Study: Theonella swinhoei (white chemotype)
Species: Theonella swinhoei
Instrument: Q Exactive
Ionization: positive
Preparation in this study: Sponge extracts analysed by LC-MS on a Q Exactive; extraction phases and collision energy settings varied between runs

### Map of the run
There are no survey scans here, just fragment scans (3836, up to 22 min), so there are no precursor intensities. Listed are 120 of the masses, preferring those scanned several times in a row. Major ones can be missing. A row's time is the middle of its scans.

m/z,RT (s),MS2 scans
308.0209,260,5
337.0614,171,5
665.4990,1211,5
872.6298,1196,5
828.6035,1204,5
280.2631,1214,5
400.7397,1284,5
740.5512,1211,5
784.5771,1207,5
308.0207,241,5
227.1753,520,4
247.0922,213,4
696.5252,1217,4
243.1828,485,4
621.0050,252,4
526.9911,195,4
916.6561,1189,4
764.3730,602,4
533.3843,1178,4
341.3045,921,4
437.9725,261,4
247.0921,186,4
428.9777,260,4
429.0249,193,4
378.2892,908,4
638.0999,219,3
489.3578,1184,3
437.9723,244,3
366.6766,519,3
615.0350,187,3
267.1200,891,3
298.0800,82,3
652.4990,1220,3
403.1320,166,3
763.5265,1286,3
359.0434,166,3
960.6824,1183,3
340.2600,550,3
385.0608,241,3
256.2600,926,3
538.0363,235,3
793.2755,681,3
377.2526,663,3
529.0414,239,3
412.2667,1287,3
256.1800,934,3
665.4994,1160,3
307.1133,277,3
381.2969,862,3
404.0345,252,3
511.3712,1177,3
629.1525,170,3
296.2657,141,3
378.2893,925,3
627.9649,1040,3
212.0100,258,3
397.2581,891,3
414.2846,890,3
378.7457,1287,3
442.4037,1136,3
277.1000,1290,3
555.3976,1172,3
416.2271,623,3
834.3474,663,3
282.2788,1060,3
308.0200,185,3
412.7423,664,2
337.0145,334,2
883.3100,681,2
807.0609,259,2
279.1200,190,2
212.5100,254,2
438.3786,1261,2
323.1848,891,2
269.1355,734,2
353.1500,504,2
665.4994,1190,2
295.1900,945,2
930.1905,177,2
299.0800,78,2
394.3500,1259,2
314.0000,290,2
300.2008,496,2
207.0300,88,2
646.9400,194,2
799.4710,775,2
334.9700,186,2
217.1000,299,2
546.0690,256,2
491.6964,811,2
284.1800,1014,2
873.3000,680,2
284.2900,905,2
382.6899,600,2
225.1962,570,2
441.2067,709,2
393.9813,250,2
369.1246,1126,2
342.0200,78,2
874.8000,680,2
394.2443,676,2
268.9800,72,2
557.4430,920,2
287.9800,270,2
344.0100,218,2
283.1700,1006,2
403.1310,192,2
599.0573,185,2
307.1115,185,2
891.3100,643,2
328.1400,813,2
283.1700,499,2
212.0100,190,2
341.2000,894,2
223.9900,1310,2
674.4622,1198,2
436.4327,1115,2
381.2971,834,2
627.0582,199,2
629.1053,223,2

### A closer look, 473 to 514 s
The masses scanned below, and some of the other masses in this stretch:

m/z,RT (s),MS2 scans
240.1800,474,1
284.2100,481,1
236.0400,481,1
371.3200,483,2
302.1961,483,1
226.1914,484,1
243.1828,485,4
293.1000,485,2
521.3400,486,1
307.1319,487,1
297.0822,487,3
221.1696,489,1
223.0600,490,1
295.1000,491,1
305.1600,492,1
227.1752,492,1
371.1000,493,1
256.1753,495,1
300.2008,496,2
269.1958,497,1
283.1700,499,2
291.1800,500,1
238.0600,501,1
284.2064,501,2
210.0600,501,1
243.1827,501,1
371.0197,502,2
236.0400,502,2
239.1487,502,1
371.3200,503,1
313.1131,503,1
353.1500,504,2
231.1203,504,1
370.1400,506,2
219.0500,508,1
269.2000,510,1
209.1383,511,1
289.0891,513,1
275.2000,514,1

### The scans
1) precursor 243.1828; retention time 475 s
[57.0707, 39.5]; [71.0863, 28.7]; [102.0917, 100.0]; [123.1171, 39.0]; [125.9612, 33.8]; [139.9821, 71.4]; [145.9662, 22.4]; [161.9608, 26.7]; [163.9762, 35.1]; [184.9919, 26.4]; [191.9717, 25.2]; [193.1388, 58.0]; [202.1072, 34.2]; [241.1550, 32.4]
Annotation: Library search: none. No formula scored well. Low-mass fragments fit 123.1171 C9H15+, 102.0917 C5H12NO+, 71.0863 C5H11+.

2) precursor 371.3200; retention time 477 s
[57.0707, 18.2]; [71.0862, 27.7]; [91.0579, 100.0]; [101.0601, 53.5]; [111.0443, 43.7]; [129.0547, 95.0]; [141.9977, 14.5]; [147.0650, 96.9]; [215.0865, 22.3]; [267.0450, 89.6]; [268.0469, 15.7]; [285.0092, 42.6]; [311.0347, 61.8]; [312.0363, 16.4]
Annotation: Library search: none. No formula scored well. Low-mass fragments fit 129.0547 C6H9O3+, 111.0443 C6H7O2+, 101.0601 C5H9O2+, 71.0862 C5H11+.

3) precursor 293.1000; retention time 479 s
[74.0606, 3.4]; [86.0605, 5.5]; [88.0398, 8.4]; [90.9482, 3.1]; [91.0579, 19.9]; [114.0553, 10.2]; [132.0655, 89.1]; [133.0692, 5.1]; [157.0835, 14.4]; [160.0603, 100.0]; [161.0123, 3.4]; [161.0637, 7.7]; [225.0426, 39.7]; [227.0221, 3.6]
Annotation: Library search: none. No formula scored well. Low-mass fragments fit 132.0655 C5H10NO3+, 114.0553 C5H8NO2+, 88.0398 C3H6NO2+, 86.0605 C4H8NO+.

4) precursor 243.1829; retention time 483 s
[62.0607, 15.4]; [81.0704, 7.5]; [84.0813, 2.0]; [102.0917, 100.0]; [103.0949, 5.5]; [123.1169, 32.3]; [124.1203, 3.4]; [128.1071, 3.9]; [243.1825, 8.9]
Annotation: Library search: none. No formula scored well. Low-mass fragments fit 123.1169 C9H15+, 102.0917 C5H12NO+, 81.0704 C6H9+, 62.0607 C2H8NO+.

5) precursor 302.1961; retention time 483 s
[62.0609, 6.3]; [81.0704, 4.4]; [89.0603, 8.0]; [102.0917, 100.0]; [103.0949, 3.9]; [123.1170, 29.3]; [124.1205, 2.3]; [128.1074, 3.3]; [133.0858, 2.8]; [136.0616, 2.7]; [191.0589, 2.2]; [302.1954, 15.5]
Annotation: [M+H]+ of C15H27NO5; best candidate, uncertain: CC1(C)CC(OC(=O)CCC(=O)O)CC(C)(C)N1CCO.
Ranked candidates for C15H27NO5 [M+H]+:
CC1(C)CC(OC(=O)CCC(=O)O)CC(C)(C)N1CCO, p=0.65
CC1(C)CC(O)CC(C)(C)N1CCOC(=O)CCC(=O)O, p=0.05
CCON1C(C)(C)CC(OC(=O)CCC(=O)O)CC1(C)C, p=0.04
CC(O)N1C(C)(C)CC(OC(=O)CCC(=O)O)CC1(C)C, p=0.03
not listed, p=0.23
Peak assignments:
62.0609: C2H8NO+
81.0704: C6H9+
89.0603: C4H9O2+
102.0917: C5H12NO+
123.1170: C9H15+
302.1954: C15H28NO5+ (precursor)

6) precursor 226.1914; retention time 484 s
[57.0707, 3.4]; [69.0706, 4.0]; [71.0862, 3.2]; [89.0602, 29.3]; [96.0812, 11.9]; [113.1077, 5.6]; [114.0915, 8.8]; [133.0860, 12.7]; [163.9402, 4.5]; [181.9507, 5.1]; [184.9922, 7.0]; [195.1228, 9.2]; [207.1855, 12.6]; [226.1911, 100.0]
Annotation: Tentative composition C12H24N3O+. This spectrum alone may not be enough to confirm it.

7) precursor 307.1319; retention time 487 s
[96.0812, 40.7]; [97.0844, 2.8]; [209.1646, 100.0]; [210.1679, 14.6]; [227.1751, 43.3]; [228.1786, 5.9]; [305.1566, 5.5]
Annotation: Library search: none. No formula scored well. Neutral losses: SO3 to 227.1751. Low-mass fragments fit 96.0812 C6H10N+.

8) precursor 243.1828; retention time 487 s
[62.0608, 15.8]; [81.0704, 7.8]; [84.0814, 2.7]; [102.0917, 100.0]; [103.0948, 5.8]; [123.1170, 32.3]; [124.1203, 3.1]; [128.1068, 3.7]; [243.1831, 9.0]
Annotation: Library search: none. No formula scored well. Low-mass fragments fit 123.1170 C9H15+, 102.0917 C5H12NO+, 81.0704 C6H9+, 62.0608 C2H8NO+.

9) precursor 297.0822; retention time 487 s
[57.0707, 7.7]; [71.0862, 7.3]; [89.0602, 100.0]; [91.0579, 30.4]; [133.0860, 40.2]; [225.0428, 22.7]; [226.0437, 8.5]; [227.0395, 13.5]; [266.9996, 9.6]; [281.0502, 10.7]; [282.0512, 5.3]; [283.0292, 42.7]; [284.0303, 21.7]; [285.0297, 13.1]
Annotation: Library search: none. No formula scored well. Low-mass fragments fit 133.0860 C6H13O3+, 89.0602 C4H9O2+, 71.0862 C5H11+.

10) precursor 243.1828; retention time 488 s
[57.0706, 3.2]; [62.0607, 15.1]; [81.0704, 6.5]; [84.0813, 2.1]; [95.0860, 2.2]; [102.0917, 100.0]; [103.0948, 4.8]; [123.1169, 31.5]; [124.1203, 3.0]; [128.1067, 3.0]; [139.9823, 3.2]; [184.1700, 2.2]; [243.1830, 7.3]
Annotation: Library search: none. No formula scored well. Low-mass fragments fit 123.1169 C9H15+, 102.0917 C5H12NO+, 81.0704 C6H9+, 62.0607 C2H8NO+.

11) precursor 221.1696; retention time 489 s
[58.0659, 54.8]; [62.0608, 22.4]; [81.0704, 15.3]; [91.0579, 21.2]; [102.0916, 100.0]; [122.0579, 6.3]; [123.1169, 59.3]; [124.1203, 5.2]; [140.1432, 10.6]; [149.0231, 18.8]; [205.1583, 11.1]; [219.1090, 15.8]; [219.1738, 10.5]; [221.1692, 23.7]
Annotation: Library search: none. No formula scored well. Low-mass fragments fit 102.0916 C5H12NO+, 62.0608 C2H8NO+, 58.0659 C3H8N+.

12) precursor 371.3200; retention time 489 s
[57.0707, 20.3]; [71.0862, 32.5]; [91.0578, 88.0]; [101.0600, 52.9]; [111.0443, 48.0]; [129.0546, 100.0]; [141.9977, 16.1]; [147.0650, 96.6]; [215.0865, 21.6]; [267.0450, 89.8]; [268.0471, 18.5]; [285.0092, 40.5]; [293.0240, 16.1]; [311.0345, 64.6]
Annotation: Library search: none. No formula scored well. Low-mass fragments fit 129.0546 C6H9O3+, 111.0443 C6H7O2+, 101.0600 C5H9O2+, 71.0862 C5H11+.

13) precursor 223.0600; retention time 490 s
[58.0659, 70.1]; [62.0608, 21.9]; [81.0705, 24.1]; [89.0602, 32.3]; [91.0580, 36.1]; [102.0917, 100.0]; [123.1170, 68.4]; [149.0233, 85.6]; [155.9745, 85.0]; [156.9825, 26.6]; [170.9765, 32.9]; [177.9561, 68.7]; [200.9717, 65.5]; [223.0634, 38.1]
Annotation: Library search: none. No formula scored well. Low-mass fragments fit 89.0602 C4H9O2+, 81.0705 C6H9+, 62.0608 C2H8NO+, 58.0659 C3H8N+.

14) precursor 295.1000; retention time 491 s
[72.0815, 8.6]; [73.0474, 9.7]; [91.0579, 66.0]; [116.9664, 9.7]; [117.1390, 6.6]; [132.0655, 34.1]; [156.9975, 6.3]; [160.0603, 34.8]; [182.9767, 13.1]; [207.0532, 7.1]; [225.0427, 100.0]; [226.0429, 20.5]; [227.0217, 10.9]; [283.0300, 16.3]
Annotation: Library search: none. No formula scored well. Low-mass fragments fit 132.0655 C5H10NO3+, 72.0815 C4H10N+.

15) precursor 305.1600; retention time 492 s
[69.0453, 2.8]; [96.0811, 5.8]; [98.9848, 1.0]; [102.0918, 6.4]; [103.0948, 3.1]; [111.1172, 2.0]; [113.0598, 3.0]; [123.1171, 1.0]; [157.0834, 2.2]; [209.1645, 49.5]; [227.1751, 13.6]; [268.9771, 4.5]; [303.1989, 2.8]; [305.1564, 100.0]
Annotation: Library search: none. No formula scored well. Low-mass fragments fit 113.0598 C6H9O2+, 102.0918 C5H12NO+, 96.0811 C6H10N+, 69.0453 C3H5N2+.

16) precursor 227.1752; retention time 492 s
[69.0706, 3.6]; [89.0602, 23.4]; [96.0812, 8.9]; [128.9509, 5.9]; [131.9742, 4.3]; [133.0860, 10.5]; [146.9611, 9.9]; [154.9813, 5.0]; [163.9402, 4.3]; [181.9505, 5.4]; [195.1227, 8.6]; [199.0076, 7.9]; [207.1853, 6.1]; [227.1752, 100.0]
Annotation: Tentative composition C12H23N2O2+.

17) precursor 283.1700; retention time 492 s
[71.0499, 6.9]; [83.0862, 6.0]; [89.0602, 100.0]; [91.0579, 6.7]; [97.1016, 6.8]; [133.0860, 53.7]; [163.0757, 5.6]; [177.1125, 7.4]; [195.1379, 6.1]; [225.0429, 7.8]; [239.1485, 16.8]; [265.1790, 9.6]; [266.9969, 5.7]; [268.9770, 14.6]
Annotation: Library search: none. No formula scored well. Low-mass fragments fit 133.0860 C6H13O3+, 97.1016 C7H13+, 89.0602 C4H9O2+, 83.0862 C6H11+, 71.0499 C4H7O+.

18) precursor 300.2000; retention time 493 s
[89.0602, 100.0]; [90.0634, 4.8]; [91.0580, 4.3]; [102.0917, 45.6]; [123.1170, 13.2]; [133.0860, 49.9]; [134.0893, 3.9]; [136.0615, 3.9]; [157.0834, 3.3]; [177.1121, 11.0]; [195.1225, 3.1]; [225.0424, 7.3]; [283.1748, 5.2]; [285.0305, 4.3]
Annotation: Composition C12H30NO7+; not identified further.
Peak assignments:
89.0602: C4H9O2+
123.1170: C9H15+
133.0860: C6H13O3+

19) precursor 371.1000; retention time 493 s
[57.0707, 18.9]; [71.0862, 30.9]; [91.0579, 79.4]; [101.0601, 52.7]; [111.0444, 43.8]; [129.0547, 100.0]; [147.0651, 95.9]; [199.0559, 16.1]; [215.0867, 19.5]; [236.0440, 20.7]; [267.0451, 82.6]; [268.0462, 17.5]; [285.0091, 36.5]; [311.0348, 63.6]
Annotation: Likely metal adduct ion.

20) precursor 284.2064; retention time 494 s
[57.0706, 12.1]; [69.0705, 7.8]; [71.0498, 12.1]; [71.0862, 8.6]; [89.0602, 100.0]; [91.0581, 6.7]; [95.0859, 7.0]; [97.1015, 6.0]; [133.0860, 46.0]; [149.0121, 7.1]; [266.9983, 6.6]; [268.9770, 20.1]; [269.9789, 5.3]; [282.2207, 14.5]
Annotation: Tentative composition C12H30NO6+.
Peak assignments:
57.0706: C4H9+
69.0705: C5H9+
71.0498: C4H7O+
71.0862: C5H11+
89.0602: C4H9O2+
95.0859: C7H11+
97.1015: C7H13+
133.0860: C6H13O3+

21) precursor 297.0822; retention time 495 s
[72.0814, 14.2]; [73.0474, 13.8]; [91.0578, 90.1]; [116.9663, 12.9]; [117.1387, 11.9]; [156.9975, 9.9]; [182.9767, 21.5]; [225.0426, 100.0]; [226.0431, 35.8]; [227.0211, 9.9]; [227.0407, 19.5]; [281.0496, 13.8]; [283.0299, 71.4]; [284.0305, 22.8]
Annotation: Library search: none. No formula scored well. Low-mass fragments fit 72.0814 C4H10N+.

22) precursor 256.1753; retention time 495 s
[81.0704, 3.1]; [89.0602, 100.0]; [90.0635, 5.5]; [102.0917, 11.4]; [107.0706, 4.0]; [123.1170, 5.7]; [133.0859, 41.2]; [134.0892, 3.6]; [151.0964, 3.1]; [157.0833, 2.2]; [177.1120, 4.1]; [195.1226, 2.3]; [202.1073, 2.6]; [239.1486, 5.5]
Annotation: Composition C10H26NO6+; not identified further. Class: Organooxygen compounds.
Peak assignments:
89.0602: C4H9O2+
107.0706: C4H11O3+
123.1170: C9H15+
133.0859: C6H13O3+
177.1120: C8H17O4+

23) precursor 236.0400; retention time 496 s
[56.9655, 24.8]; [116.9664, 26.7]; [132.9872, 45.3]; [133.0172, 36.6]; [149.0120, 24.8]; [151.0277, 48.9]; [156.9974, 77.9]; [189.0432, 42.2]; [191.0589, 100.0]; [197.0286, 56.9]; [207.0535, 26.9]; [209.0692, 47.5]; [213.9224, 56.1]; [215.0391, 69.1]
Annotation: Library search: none. No formula scored well.

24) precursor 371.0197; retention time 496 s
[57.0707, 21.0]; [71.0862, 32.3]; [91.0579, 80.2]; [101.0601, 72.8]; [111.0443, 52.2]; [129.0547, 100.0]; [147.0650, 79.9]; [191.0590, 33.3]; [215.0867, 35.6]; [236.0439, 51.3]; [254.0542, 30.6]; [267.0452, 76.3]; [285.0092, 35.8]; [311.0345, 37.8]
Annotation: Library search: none. No formula scored well. Low-mass fragments fit 129.0547 C6H9O3+, 111.0443 C6H7O2+, 101.0601 C5H9O2+, 71.0862 C5H11+.

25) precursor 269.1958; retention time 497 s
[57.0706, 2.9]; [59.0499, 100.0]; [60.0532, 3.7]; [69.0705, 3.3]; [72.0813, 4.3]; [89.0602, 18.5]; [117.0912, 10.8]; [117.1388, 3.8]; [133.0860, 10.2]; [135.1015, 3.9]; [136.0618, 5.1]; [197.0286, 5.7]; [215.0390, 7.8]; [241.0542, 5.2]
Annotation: Tentative composition C12H29O6+.
Peak assignments:
59.0499: C3H7O+
89.0602: C4H9O2+
117.0912: C6H13O2+
133.0860: C6H13O3+

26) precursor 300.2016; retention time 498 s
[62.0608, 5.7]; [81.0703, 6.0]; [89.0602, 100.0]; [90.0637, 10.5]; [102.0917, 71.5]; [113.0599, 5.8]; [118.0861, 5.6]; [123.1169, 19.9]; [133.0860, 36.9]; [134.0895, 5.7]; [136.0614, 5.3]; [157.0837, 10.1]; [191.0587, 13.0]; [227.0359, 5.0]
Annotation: Composition C12H30NO7+; not identified further.
Peak assignments:
81.0703: C6H9+
89.0602: C4H9O2+
113.0599: C6H9O2+
123.1169: C9H15+
133.0860: C6H13O3+

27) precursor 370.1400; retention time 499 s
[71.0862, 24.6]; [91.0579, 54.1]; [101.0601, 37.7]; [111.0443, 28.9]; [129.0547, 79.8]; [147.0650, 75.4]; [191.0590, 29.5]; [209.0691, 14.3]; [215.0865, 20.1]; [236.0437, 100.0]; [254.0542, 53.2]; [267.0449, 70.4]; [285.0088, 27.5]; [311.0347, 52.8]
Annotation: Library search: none. No formula scored well. Low-mass fragments fit 129.0547 C6H9O3+, 111.0443 C6H7O2+, 101.0601 C5H9O2+, 71.0862 C5H11+.

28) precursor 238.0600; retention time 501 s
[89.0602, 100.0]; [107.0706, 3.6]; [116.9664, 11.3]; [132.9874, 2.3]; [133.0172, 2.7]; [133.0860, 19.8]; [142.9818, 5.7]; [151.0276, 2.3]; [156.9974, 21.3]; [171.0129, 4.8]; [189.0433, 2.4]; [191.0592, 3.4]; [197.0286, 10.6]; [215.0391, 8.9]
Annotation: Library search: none. No formula scored well. Low-mass fragments fit 133.0860 C6H13O3+, 89.0602 C4H9O2+.

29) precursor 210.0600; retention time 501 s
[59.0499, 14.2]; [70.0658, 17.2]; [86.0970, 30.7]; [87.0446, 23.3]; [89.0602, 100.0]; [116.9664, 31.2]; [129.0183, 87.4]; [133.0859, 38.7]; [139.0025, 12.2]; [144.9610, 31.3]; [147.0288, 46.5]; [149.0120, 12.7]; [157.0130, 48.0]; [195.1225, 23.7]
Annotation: Tentative composition C6H12NO7+. This spectrum alone may not be enough to confirm it.
Peak assignments:
59.0499: C3H7O+
87.0446: C4H7O2+
89.0602: C4H9O2+
129.0183: C5H5O4+
147.0288: C5H7O5+ (CH5NO2 lost)
157.0130: C6H5O5+ (2 H2O + NH3 lost)

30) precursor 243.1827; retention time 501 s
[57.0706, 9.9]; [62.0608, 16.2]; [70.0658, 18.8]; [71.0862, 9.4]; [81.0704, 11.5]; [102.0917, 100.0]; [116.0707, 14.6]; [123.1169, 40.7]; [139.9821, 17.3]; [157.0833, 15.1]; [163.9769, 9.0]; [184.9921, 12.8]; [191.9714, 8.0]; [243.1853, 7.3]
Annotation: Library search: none. No formula scored well. Low-mass fragments fit 123.1169 C9H15+, 116.0707 C5H10NO2+, 102.0917 C5H12NO+, 81.0704 C6H9+, 71.0862 C5H11+, 70.0658 C4H8N+, 62.0608 C2H8NO+.

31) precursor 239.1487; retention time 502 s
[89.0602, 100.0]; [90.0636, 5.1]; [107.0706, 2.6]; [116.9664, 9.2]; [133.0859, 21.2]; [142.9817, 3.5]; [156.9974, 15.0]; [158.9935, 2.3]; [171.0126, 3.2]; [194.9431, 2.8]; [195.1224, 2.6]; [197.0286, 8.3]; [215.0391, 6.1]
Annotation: [M+H]+ of C10H22O6; best candidate, uncertain: pentaethylene glycol, OCCOCCOCCOCCOCCO.
Ranked candidates for C10H22O6 [M+H]+:
pentaethylene glycol, OCCOCCOCCOCCOCCO, p=0.61
not listed, p=0.39
Peak assignments:
89.0602: C4H9O2+
133.0859: C6H13O3+

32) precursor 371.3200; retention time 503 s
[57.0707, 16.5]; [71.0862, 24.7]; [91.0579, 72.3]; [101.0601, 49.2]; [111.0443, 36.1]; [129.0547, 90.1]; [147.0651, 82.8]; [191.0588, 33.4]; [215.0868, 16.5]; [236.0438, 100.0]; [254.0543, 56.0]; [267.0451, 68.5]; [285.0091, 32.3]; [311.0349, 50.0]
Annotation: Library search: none. No formula scored well. Low-mass fragments fit 129.0547 C6H9O3+, 111.0443 C6H7O2+, 101.0601 C5H9O2+, 71.0862 C5H11+.

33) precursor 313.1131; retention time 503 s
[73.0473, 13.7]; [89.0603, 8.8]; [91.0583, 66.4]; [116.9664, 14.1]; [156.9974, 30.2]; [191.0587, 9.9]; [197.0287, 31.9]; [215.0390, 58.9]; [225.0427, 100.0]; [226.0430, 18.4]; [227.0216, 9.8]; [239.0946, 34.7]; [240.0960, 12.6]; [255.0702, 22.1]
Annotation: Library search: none. No formula scored well. Low-mass fragments fit 89.0603 C4H9O2+.

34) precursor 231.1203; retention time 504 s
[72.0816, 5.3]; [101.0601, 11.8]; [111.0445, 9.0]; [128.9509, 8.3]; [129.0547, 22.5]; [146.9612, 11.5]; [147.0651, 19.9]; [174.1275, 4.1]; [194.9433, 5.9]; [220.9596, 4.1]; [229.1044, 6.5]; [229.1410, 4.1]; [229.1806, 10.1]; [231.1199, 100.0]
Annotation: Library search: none. No formula scored well.

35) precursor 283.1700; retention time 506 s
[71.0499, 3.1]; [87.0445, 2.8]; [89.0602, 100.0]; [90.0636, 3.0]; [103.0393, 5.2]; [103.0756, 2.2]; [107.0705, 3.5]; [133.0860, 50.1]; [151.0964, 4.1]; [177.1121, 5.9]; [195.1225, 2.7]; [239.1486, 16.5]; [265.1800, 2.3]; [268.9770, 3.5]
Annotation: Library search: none. No formula scored well. Low-mass fragments fit 133.0860 C6H13O3+, 89.0602 C4H9O2+.

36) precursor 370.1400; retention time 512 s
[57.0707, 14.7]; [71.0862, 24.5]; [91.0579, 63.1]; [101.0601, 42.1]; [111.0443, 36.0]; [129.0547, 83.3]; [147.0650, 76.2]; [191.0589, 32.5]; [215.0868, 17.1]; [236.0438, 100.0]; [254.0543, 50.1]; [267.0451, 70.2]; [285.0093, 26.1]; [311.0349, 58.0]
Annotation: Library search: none. No formula scored well. Low-mass fragments fit 129.0547 C6H9O3+, 111.0443 C6H7O2+, 101.0601 C5H9O2+, 71.0862 C5H11+.

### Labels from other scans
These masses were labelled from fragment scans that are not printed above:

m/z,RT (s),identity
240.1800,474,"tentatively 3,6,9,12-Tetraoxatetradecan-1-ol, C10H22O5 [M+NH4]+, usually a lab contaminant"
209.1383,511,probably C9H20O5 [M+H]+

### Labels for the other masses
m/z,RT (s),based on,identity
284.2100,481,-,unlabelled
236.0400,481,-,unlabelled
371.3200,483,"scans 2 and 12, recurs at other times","unlabelled (perhaps background, or a peak's tail)"
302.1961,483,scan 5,"tentatively CC1(C)CC(OC(=O)CCC(=O)O)CC(C)(C)N1CCO, C15H27NO5 [M+H]+, usually a lab contaminant"
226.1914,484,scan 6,tentatively C12H24N3O+
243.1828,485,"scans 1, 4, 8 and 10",unlabelled
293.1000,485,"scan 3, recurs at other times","unlabelled (perhaps background, or a peak's tail)"
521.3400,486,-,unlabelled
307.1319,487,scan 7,unlabelled
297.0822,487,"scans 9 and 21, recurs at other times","unlabelled (perhaps background, or a peak's tail)"
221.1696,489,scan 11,unlabelled
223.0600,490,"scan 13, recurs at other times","unlabelled (perhaps background, or a peak's tail)"
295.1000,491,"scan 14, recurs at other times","unlabelled (perhaps background, or a peak's tail)"
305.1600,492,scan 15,unlabelled
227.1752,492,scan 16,tentatively C12H23N2O2+
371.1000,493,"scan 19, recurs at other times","probably a metal adduct ion (perhaps background, or a peak's tail)"
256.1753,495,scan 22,C10H26NO6+
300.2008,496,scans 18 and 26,C12H30NO7+
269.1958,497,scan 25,tentatively C12H29O6+
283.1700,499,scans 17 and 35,unlabelled
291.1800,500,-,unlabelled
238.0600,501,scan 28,unlabelled
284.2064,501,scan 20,tentatively C12H30NO6+
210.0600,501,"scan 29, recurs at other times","tentatively C6H12NO7+ (perhaps background, or a peak's tail)"
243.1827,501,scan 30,unlabelled
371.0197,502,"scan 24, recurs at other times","unlabelled (perhaps background, or a peak's tail)"
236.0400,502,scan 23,unlabelled
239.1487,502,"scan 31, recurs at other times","tentatively pentaethylene glycol, C10H22O6 [M+H]+, usually a lab contaminant (perhaps background, or a peak's tail)"
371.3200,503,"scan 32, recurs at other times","unlabelled (perhaps background, or a peak's tail)"
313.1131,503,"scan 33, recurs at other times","unlabelled (perhaps background, or a peak's tail)"
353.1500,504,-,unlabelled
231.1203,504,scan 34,unlabelled
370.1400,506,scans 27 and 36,unlabelled
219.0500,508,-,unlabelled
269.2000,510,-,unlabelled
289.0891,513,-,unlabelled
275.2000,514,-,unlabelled